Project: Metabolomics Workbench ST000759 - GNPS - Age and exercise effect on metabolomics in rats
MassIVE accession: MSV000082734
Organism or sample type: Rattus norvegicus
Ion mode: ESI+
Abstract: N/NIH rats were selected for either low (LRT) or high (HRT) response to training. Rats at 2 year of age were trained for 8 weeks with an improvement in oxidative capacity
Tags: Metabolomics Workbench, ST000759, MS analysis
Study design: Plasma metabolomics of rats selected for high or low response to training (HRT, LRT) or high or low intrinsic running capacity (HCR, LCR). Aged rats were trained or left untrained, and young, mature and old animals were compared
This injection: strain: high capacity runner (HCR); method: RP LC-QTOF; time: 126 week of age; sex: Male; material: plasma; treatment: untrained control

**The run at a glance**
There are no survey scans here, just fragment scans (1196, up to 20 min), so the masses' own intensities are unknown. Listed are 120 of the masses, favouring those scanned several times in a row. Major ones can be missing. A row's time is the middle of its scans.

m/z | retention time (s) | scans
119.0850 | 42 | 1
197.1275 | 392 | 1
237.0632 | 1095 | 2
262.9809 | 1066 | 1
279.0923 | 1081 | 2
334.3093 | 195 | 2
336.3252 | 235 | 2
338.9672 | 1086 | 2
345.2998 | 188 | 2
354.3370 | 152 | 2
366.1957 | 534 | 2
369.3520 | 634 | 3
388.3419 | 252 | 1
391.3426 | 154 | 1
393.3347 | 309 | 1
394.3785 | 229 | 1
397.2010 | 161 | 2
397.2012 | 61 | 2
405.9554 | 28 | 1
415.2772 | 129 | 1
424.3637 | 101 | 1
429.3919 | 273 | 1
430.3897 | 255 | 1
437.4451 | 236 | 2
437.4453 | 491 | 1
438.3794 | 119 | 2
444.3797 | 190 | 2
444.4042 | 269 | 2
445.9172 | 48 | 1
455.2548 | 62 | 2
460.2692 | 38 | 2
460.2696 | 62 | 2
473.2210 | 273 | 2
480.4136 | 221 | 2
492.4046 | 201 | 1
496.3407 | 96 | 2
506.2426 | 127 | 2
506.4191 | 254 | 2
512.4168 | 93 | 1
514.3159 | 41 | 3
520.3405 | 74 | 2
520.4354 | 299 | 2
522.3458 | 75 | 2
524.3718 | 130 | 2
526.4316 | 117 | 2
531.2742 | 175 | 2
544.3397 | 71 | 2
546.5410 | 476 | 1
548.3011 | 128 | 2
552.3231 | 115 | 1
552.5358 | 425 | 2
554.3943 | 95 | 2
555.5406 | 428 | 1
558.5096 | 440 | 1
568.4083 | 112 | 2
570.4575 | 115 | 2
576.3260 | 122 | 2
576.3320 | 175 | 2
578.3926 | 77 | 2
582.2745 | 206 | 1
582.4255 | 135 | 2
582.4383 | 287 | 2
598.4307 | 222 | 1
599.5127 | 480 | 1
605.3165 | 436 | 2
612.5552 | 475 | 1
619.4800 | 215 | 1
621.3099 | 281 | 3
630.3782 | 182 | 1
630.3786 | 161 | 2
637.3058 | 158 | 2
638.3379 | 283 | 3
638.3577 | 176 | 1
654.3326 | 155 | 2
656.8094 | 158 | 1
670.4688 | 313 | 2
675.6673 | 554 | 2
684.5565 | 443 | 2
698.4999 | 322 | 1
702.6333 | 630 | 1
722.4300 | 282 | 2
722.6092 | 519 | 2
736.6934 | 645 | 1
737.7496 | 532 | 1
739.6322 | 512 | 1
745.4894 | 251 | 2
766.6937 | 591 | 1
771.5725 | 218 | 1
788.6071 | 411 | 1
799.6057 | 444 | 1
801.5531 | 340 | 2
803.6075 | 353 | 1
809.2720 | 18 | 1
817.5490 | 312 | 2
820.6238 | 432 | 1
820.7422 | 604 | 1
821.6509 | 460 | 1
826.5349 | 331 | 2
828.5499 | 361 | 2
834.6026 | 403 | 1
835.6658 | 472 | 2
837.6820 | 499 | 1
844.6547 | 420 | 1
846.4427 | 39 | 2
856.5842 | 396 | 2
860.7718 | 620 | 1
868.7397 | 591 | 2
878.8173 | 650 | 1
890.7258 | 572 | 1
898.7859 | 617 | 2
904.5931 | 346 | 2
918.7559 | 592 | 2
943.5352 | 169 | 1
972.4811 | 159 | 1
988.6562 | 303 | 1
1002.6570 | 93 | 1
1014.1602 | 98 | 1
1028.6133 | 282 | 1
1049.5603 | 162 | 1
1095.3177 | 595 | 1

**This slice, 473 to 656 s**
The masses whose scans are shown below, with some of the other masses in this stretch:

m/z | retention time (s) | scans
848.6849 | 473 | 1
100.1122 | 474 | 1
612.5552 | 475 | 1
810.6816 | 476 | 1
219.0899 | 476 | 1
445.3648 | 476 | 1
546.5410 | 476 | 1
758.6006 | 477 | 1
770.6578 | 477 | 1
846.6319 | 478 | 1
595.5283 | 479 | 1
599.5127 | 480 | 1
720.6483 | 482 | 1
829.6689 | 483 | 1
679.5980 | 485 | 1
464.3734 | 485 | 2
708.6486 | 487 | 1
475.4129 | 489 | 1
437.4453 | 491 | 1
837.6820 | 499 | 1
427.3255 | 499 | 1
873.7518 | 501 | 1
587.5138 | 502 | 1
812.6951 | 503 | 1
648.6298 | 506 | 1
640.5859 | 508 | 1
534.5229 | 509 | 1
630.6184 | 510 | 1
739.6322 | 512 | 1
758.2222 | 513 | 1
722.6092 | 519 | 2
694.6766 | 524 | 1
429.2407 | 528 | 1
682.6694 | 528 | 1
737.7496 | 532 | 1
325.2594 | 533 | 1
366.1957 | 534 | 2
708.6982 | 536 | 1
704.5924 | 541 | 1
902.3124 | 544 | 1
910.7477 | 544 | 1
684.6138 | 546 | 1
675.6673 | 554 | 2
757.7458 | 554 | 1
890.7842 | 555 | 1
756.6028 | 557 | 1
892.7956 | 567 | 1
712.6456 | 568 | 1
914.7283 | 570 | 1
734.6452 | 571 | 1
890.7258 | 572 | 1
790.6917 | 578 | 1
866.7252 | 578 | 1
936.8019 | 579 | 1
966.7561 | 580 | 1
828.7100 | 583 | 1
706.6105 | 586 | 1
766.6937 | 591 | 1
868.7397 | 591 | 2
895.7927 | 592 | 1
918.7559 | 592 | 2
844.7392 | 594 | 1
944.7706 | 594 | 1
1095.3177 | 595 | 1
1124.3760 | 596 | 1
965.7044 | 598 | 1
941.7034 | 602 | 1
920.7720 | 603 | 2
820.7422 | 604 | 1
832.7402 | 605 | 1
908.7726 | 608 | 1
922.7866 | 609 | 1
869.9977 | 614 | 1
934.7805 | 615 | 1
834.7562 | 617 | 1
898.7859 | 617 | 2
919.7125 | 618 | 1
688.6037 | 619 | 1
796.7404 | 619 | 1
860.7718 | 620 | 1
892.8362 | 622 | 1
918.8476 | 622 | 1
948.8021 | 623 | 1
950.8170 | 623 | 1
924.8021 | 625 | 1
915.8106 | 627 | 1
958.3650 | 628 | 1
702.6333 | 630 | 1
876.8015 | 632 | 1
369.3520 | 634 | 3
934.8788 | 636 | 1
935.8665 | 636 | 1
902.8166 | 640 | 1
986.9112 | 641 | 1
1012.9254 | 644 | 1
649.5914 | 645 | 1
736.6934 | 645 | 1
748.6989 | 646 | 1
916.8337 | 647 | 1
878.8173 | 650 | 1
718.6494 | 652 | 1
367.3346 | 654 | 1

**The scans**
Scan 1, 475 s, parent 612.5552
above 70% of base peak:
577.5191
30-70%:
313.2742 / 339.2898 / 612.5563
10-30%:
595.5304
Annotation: Fragments are those of a diacylglycerol. Mass fits DG 16:0_18:1, C37H70O5, as [M+NH4]+. Chain lengths come from the fragments; sn-positions and double-bond positions are open.
Peak assignments: 313.2742 C19H37O3+ | 339.2898 C21H39O3+ | 577.5191 C37H69O4+ | 595.5304 C37H71O5+ | 612.5563 C37H74NO5+ precursor

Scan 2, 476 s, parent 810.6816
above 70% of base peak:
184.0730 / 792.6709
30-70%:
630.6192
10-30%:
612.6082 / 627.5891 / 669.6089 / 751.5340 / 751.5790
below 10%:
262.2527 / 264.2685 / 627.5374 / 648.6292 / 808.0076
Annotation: Mass differences fit H2O to 792.6709, C6H12O6 to 630.6192.

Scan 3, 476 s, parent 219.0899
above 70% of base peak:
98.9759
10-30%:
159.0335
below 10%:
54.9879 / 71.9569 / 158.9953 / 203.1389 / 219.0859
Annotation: Reads as metal adduct ion. Estimated probability 0.71.

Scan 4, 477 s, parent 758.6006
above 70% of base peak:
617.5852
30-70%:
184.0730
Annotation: Ion formula probably C43H85NO7P+. Estimated probability 0.83. Likely class: Glycerophospholipids.
Peak assignments: 184.0730 C5H15NO4P+ | 617.5852 C41H77O3+

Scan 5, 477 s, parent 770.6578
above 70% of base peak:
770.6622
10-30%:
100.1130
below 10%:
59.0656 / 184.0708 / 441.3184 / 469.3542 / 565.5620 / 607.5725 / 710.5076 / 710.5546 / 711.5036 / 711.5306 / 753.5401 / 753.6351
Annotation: Mass differences fit NH3 to 753.6351. Low-mass fragments fit 100.1130 C6H14N+.

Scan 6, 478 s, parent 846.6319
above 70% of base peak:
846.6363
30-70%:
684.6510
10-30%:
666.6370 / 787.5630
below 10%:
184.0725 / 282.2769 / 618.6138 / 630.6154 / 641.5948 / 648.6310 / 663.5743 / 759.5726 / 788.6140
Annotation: Ion formula probably C48H90NNaO7P+.

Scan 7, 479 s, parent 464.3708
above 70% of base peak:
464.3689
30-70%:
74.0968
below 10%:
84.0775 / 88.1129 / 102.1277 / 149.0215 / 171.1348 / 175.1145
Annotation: Low-mass fragments fit 102.1277 C6H16N+, 88.1129 C5H14N+, 74.0968 C4H12N+.

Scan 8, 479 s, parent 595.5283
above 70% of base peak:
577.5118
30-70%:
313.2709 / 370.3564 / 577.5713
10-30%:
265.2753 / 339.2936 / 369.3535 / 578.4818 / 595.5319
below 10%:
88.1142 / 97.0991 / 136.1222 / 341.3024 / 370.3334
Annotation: Appears at about the same time as scan 1, and together they fit one molecule, C37H70O5, as [M+NH4]+ there and [M+H]+ here. So this ion is probably C37H71O5+.

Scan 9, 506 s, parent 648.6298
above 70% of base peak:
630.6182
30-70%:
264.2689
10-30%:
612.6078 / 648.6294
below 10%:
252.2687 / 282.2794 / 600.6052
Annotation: [M+H]+ of Cer 18:1;O2/24:1, C42H81NO3 (rule-based lipid annotation).
Peak assignments: 252.2687 C17H34N+ | 264.2689 C18H34N+ | 282.2794 C18H36NO+ | 612.6078 C42H78NO+ | 630.6182 C42H80NO2+ | 648.6294 C42H82NO3+ precursor

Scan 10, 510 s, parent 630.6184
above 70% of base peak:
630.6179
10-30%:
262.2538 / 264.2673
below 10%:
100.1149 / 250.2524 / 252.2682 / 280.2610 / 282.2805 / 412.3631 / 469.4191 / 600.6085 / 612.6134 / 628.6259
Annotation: Elutes with scan 9, and the two masses fit one molecule, C42H81NO3, as [M+H]+ there and [M+H-H2O]+ here. That would make the ion C42H80NO2+.

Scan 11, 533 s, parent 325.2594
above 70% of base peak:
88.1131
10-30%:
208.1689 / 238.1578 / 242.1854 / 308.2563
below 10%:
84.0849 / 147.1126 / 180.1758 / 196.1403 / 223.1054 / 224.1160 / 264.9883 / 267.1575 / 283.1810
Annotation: Low-mass fragments fit 88.1131 C5H14N+. Formula candidates: C17H33N4O2+ 0.10.

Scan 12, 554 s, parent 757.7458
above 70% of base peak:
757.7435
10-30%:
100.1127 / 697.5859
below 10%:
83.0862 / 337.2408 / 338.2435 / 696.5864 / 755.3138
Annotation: Low-mass fragments fit 100.1127 C6H14N+, 83.0862 C6H11+.

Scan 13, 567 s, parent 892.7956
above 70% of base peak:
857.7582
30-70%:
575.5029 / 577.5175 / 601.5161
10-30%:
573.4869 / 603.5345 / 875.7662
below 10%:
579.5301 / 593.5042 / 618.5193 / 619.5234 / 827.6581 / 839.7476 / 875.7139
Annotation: C55H106NO7+; most likely C55H102O7 as [M+NH4]+. No structure assigned. Estimated probability 0.98. Likely class: Glycerolipids.
Peak assignments: 575.5029 C37H67O4+ | 577.5175 C37H69O4+ | 603.5345 C39H71O4+ | 839.7476 C55H99O5+ | 857.7582 C55H101O6+ | 875.7662 C55H103O7+

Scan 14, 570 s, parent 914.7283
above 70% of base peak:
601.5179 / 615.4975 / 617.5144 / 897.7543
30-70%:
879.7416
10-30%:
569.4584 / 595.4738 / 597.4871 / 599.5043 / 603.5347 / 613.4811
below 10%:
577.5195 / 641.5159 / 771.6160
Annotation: Ion formula probably C59H96NO6+.
Peak assignments: 569.4584 C37H61O4+ | 577.5195 C37H69O4+ | 595.4738 C39H63O4+ | 597.4871 C39H65O4+ | 599.5043 C39H67O4+ | 601.5179 C39H69O4+ | 603.5347 C39H71O4+ | 613.4811 C39H65O5+ | 615.4975 C39H67O5+ | 617.5144 C39H69O5+ | 641.5159 C41H69O5+

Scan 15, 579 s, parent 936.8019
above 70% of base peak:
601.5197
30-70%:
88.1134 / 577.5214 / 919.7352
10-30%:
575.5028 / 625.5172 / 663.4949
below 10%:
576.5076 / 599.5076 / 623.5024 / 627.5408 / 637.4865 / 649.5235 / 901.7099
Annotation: Ion formula probably C60H106NO6+. Estimated probability 0.74.
Peak assignments: 575.5028 C37H67O4+ | 577.5214 C37H69O4+ | 599.5076 C39H67O4+ | 601.5197 C39H69O4+ | 623.5024 C41H67O4+ | 625.5172 C41H69O4+ | 637.4865 C41H65O5+ | 649.5235 C43H69O4+

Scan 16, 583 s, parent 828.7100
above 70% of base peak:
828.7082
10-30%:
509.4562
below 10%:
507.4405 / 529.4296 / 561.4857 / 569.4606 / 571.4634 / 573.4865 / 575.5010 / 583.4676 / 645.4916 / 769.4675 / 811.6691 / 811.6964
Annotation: Ion formula C52H94NO6+; adduct and structure open. Estimated probability 0.90. Likely class: Glycerolipids.
Peak assignments: 507.4405 C32H59O4+ | 509.4562 C32H61O4+ | 561.4857 C36H65O4+ | 569.4606 C37H61O4+ | 571.4634 C36H61NO4+• | 573.4865 C37H65O4+ | 575.5010 C37H67O4+ | 828.7082 C52H94NO6+ precursor

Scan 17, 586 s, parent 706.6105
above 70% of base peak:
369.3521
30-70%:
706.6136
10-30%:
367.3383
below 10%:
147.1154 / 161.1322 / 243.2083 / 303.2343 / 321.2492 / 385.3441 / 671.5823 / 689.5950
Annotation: Lipid CE 20:4;O (C47H76O3, [M+NH4]+); chains and positions are not fixed. A better scan would help confirm this. Estimated probability 0.91.
Peak assignments: 367.3383 C27H43+ | 369.3521 C27H45+ | 706.6136 C47H80NO3+ precursor

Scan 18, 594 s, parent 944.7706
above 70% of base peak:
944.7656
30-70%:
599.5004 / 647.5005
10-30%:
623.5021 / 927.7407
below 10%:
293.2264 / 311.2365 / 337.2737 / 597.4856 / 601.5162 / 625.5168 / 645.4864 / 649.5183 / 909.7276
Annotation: Level 3: TG 58:10 | C61H98O6 | [M+NH4]+. Only the total of carbons and double bonds is known.
Peak assignments: 293.2264 C22H29+ | 311.2365 C22H31O+ | 337.2737 C21H37O3+ | 597.4856 C39H65O4+ | 601.5162 C39H69O4+ | 623.5021 C41H67O4+ | 625.5168 C41H69O4+ | 645.4864 C43H65O4+ | 647.5005 C43H67O4+ | 649.5183 C43H69O4+ | 927.7407 C61H99O6+ | 944.7656 C61H102NO6+ precursor

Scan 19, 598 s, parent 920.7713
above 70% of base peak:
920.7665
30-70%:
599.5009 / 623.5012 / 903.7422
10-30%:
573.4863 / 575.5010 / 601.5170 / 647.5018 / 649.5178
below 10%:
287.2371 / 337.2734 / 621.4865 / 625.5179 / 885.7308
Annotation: [M+NH4]+ of TG 56:8, C59H98O6 (rule-based lipid annotation).
Peak assignments: 287.2371 C20H31O+ | 337.2734 C21H37O3+ | 573.4863 C37H65O4+ | 575.5010 C37H67O4+ | 599.5009 C39H67O4+ | 601.5170 C39H69O4+ | 621.4865 C41H65O4+ | 623.5012 C41H67O4+ | 625.5179 C41H69O4+ | 647.5018 C43H67O4+ | 649.5178 C43H69O4+ | 885.7308 C59H97O5+ | 903.7422 C59H99O6+ | 920.7665 C59H102NO6+ precursor

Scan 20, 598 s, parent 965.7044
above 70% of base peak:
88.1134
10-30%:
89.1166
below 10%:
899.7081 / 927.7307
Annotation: Elutes with scan 18, and the two masses fit one molecule, C61H98O6, as [M+NH4]+ there and [M+K]+ here. So this ion is probably C61H98KO6+.

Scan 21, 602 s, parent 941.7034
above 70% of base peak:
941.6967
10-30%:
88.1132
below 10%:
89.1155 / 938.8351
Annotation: Comes out with scan 19, and the two masses fit one molecule, C59H98O6, as [M+NH4]+ there and [M+K]+ here. The ion is then C59H98KO6+.

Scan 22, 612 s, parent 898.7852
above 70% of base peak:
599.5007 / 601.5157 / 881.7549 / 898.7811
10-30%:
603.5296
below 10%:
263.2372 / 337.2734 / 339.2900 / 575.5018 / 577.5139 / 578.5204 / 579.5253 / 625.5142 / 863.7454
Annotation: triacylglycerol; TG 54:5; C57H100O6; [M+NH4]+.
Peak assignments: 263.2372 C18H31O+ | 337.2734 C21H37O3+ | 339.2900 C21H39O3+ | 575.5018 C37H67O4+ | 599.5007 C39H67O4+ | 863.7454 C57H99O5+ | 898.7811 C57H104NO6+ precursor

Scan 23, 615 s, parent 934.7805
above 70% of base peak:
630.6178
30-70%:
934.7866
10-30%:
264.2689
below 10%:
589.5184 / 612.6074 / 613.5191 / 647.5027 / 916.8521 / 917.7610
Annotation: Ion formula probably C60H104NO6+. Estimated probability 0.89.
Peak assignments: 264.2689 C18H34N+ | 589.5184 C38H69O4+ | 612.6074 C42H78NO+ | 630.6178 C42H80NO2+ | 934.7866 C60H104NO6+ precursor

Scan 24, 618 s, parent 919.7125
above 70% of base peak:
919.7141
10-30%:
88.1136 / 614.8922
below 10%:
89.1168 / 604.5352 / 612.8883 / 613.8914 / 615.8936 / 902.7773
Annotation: Elutes with scan 22, and the two masses fit one molecule, C57H100O6, as [M+NH4]+ there and [M+K]+ here. That would make the ion C57H100KO6+.

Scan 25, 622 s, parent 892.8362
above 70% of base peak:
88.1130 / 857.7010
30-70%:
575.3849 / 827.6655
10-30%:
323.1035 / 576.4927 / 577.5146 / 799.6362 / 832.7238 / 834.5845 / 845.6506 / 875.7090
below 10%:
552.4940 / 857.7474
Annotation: Ion formula probably C56H110NO6+. A better scan would help confirm this.

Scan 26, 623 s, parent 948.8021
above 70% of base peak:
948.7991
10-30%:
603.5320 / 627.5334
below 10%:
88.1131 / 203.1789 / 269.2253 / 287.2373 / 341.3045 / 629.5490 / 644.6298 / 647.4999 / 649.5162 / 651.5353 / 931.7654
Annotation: Ion formula C61H106NO6+; adduct and structure open. Estimated probability 1.00. Likely class: Glycerolipids.
Peak assignments: 203.1789 C15H23+ | 269.2253 C20H29+ | 287.2373 C20H31O+ | 341.3045 C21H41O3+ | 603.5320 C39H71O4+ | 627.5334 C41H71O4+ | 649.5162 C43H69O4+ | 651.5353 C43H71O4+ | 948.7991 C61H106NO6+ precursor

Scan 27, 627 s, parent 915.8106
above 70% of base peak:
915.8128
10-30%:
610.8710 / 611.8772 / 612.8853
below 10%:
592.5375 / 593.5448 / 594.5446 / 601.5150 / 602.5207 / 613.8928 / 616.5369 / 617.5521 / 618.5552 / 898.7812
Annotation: Ion formula probably C57H107N2O6+. This ion alone may not settle the call.

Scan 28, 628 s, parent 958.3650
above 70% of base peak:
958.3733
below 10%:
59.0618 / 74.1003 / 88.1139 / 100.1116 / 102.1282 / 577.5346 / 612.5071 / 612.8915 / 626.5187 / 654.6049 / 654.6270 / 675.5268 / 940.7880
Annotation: Low-mass fragments fit 102.1282 C6H16N+, 100.1116 C6H14N+.

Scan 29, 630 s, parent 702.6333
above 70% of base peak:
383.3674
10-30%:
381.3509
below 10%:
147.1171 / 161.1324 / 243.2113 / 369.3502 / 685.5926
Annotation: Formula candidates: C45H85NO2P+ 0.10.

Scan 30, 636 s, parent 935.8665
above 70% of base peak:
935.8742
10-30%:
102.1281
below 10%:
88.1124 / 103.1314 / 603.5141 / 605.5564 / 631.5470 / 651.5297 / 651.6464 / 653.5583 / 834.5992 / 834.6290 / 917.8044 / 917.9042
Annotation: Low-mass fragments fit 102.1281 C6H16N+, 88.1124 C5H14N+.

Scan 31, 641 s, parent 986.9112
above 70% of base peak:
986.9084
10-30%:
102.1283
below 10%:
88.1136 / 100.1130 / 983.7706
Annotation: Ion formula probably C63H120NO6+. Estimated probability 0.80. Likely class: Glycerolipids.

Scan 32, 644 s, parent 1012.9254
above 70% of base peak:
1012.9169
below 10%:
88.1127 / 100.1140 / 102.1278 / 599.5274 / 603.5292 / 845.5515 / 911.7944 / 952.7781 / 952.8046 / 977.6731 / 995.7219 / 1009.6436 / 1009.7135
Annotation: Low-mass fragments fit 102.1278 C6H16N+, 88.1127 C5H14N+.

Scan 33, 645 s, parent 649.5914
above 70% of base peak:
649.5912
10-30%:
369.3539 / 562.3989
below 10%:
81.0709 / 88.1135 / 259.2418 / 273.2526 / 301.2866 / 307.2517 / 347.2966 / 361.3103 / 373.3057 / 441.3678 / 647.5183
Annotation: Ion formula C45H77O2+; adduct and structure open. Estimated probability 0.91. Likely class: Steroids and steroid derivatives. A better scan would help confirm this.
Peak assignments: 81.0709 C6H9+ | 259.2418 C19H31+ | 347.2966 C23H39O2+ | 361.3103 C24H41O2+ | 369.3539 C27H45+ | 649.5912 C45H77O2+ precursor

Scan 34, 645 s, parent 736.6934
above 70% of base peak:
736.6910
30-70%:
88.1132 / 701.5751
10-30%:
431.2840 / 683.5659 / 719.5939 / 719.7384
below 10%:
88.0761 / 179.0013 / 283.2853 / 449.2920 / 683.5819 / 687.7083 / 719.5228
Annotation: Low-mass fragments fit 88.1132 C5H14N+, 88.0761 C4H10NO+.

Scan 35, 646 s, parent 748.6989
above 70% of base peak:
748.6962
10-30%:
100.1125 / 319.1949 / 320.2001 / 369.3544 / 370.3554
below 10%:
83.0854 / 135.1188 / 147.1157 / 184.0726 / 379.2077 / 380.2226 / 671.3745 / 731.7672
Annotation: Ion formula probably C51H90NO2+.

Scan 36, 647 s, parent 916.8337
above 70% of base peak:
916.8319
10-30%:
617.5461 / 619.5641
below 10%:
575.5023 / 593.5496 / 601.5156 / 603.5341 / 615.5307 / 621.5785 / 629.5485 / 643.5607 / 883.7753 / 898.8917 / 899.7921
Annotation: The ion is best explained as C58H110NO6+.
Peak assignments: 575.5023 C37H67O4+ | 593.5496 C38H73O4+ | 603.5341 C39H71O4+ | 619.5641 C40H75O4+ | 629.5485 C41H73O4+ | 916.8319 C58H110NO6+ precursor

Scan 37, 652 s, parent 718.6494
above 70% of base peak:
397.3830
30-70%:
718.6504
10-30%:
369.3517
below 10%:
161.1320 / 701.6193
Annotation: Tentatively SE 29:1/20:4, CCC=CCC=CCC=CCC=CCCCCCCC(=O)OC1CCC2(C)C(=CCC3C2CCC2(C)C(C(C)CCC(CC)C(C)C)CCC32)C1 or a related isomer (C49H80O2, [M+NH4]+). Estimated probability 0.62. Likely class: Steroids and steroid derivatives.
Peak assignments: 369.3517 C27H45+ | 397.3830 C29H49+ | 718.6504 C49H84NO2+ precursor

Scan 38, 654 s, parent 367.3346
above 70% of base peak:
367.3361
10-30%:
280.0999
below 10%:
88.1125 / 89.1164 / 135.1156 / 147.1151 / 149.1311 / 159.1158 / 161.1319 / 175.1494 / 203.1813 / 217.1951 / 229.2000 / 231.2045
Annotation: Low-mass fragments fit 161.1319 C12H17+, 88.1125 C5H14N+.

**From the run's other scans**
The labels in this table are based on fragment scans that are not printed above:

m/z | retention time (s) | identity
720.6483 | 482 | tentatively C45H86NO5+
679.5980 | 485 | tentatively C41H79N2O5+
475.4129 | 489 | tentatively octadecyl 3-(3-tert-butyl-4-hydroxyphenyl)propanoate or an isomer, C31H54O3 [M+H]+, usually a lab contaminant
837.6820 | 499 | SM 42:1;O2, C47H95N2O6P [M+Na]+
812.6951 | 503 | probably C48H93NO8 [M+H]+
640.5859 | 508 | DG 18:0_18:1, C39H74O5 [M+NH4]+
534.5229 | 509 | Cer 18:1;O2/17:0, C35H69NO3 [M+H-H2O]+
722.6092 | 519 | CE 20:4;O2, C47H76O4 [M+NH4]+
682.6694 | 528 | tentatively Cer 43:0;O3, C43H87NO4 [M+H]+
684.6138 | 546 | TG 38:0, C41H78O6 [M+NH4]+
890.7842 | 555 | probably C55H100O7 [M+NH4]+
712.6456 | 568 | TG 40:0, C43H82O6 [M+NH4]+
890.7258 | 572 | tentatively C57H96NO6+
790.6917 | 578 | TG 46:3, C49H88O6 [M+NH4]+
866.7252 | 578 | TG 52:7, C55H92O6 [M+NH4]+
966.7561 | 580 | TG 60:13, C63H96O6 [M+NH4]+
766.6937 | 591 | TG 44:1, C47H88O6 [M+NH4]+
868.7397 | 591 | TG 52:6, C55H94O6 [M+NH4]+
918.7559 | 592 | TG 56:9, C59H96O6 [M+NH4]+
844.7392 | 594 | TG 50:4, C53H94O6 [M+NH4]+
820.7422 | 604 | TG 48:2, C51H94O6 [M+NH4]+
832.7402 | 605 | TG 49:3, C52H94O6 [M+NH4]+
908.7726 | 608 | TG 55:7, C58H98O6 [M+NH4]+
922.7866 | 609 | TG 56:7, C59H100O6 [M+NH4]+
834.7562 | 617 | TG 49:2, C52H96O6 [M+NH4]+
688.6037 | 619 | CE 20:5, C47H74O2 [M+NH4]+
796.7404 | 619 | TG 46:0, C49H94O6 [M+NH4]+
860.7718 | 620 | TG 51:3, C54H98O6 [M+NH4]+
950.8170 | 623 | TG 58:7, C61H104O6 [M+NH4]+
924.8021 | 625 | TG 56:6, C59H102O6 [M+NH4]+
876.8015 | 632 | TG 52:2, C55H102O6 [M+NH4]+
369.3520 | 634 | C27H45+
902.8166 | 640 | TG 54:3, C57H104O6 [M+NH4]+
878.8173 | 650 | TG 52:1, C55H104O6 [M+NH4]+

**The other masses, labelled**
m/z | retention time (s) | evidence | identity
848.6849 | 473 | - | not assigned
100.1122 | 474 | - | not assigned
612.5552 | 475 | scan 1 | DG 16:0_18:1, C37H70O5 [M+NH4]+
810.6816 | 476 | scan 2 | not assigned
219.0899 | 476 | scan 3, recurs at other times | probably a metal adduct ion (perhaps background, or a peak's tail)
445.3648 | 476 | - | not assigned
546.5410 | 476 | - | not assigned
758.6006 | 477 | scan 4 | tentatively C43H85NO7P+
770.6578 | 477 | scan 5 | not assigned
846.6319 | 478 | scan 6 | tentatively C48H90NNaO7P+
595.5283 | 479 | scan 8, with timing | probably [M+H]+ of the molecule that gives 612.5552 (DG 16:0_18:1)
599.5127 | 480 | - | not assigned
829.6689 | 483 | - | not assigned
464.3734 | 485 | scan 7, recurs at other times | not assigned (perhaps background, or a peak's tail)
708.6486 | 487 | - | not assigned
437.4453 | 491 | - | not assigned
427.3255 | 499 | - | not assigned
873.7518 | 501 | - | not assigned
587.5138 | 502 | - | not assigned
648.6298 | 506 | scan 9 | Cer 18:1;O2/24:1, C42H81NO3 [M+H]+
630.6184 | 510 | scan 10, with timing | probably [M+H-H2O]+ of the molecule that gives 648.6298 (Cer 18:1;O2/24:1)
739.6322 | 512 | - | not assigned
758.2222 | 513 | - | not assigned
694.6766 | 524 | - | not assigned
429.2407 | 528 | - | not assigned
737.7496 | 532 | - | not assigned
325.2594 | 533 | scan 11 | not assigned
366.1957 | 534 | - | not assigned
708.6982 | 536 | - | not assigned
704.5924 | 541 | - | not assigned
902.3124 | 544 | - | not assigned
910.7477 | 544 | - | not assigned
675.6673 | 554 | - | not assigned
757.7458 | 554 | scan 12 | not assigned
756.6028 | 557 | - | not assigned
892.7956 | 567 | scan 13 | probably C55H102O7 [M+NH4]+
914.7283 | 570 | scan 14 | tentatively C59H96NO6+
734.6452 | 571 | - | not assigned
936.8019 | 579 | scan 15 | tentatively C60H106NO6+
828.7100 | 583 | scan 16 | C52H94NO6+
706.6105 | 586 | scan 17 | likely CE 20:4;O, C47H76O3 [M+NH4]+
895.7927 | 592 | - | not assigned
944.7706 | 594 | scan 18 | TG 58:10, C61H98O6 [M+NH4]+
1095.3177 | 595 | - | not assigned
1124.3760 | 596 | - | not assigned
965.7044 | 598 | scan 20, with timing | probably [M+K]+ of the molecule that gives 944.7706 (TG 58:10)
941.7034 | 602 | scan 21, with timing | probably [M+K]+ of the molecule that gives 920.7720 (TG 56:8)
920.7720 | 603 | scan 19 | TG 56:8, C59H98O6 [M+NH4]+
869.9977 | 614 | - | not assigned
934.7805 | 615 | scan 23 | tentatively C60H104NO6+
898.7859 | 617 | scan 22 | TG 54:5, C57H100O6 [M+NH4]+
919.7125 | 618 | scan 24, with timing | probably [M+K]+ of the molecule that gives 898.7859 (TG 54:5)
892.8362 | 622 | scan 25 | tentatively C56H110NO6+
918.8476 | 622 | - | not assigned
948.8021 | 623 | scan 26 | C61H106NO6+
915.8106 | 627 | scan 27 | tentatively C57H107N2O6+
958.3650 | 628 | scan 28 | not assigned
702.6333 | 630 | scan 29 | not assigned
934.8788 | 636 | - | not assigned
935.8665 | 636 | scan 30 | not assigned
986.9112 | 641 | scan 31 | tentatively C63H120NO6+
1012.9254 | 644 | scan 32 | not assigned
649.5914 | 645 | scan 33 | probably C45H77O2+
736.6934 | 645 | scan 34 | not assigned
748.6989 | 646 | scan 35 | tentatively C51H90NO2+
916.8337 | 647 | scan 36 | C58H110NO6+
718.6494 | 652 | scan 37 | tentatively SE 29:1/20:4 or an isomer, C49H80O2 [M+NH4]+
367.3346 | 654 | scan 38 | not assigned

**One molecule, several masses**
- At 475 s, 2 masses probably come from one molecule, DG 16:0_18:1 (C37H70O5): 612.5552 [M+NH4]+ and 595.5283 [M+H]+.
- At 506 s, 2 masses probably come from one molecule, Cer 18:1;O2/24:1 (C42H81NO3): 648.6298 [M+H]+ and 630.6184 [M+H-H2O]+.
- At 594 s, 2 masses probably come from one molecule, TG 58:10 (C61H98O6): 944.7706 [M+NH4]+ and 965.7044 [M+K]+.
- At 603 s, 2 masses probably come from one molecule, TG 56:8 (C59H98O6): 920.7720 [M+NH4]+ and 941.7034 [M+K]+.
- At 617 s, 2 masses probably come from one molecule, TG 54:5 (C57H100O6): 898.7859 [M+NH4]+ and 919.7125 [M+K]+.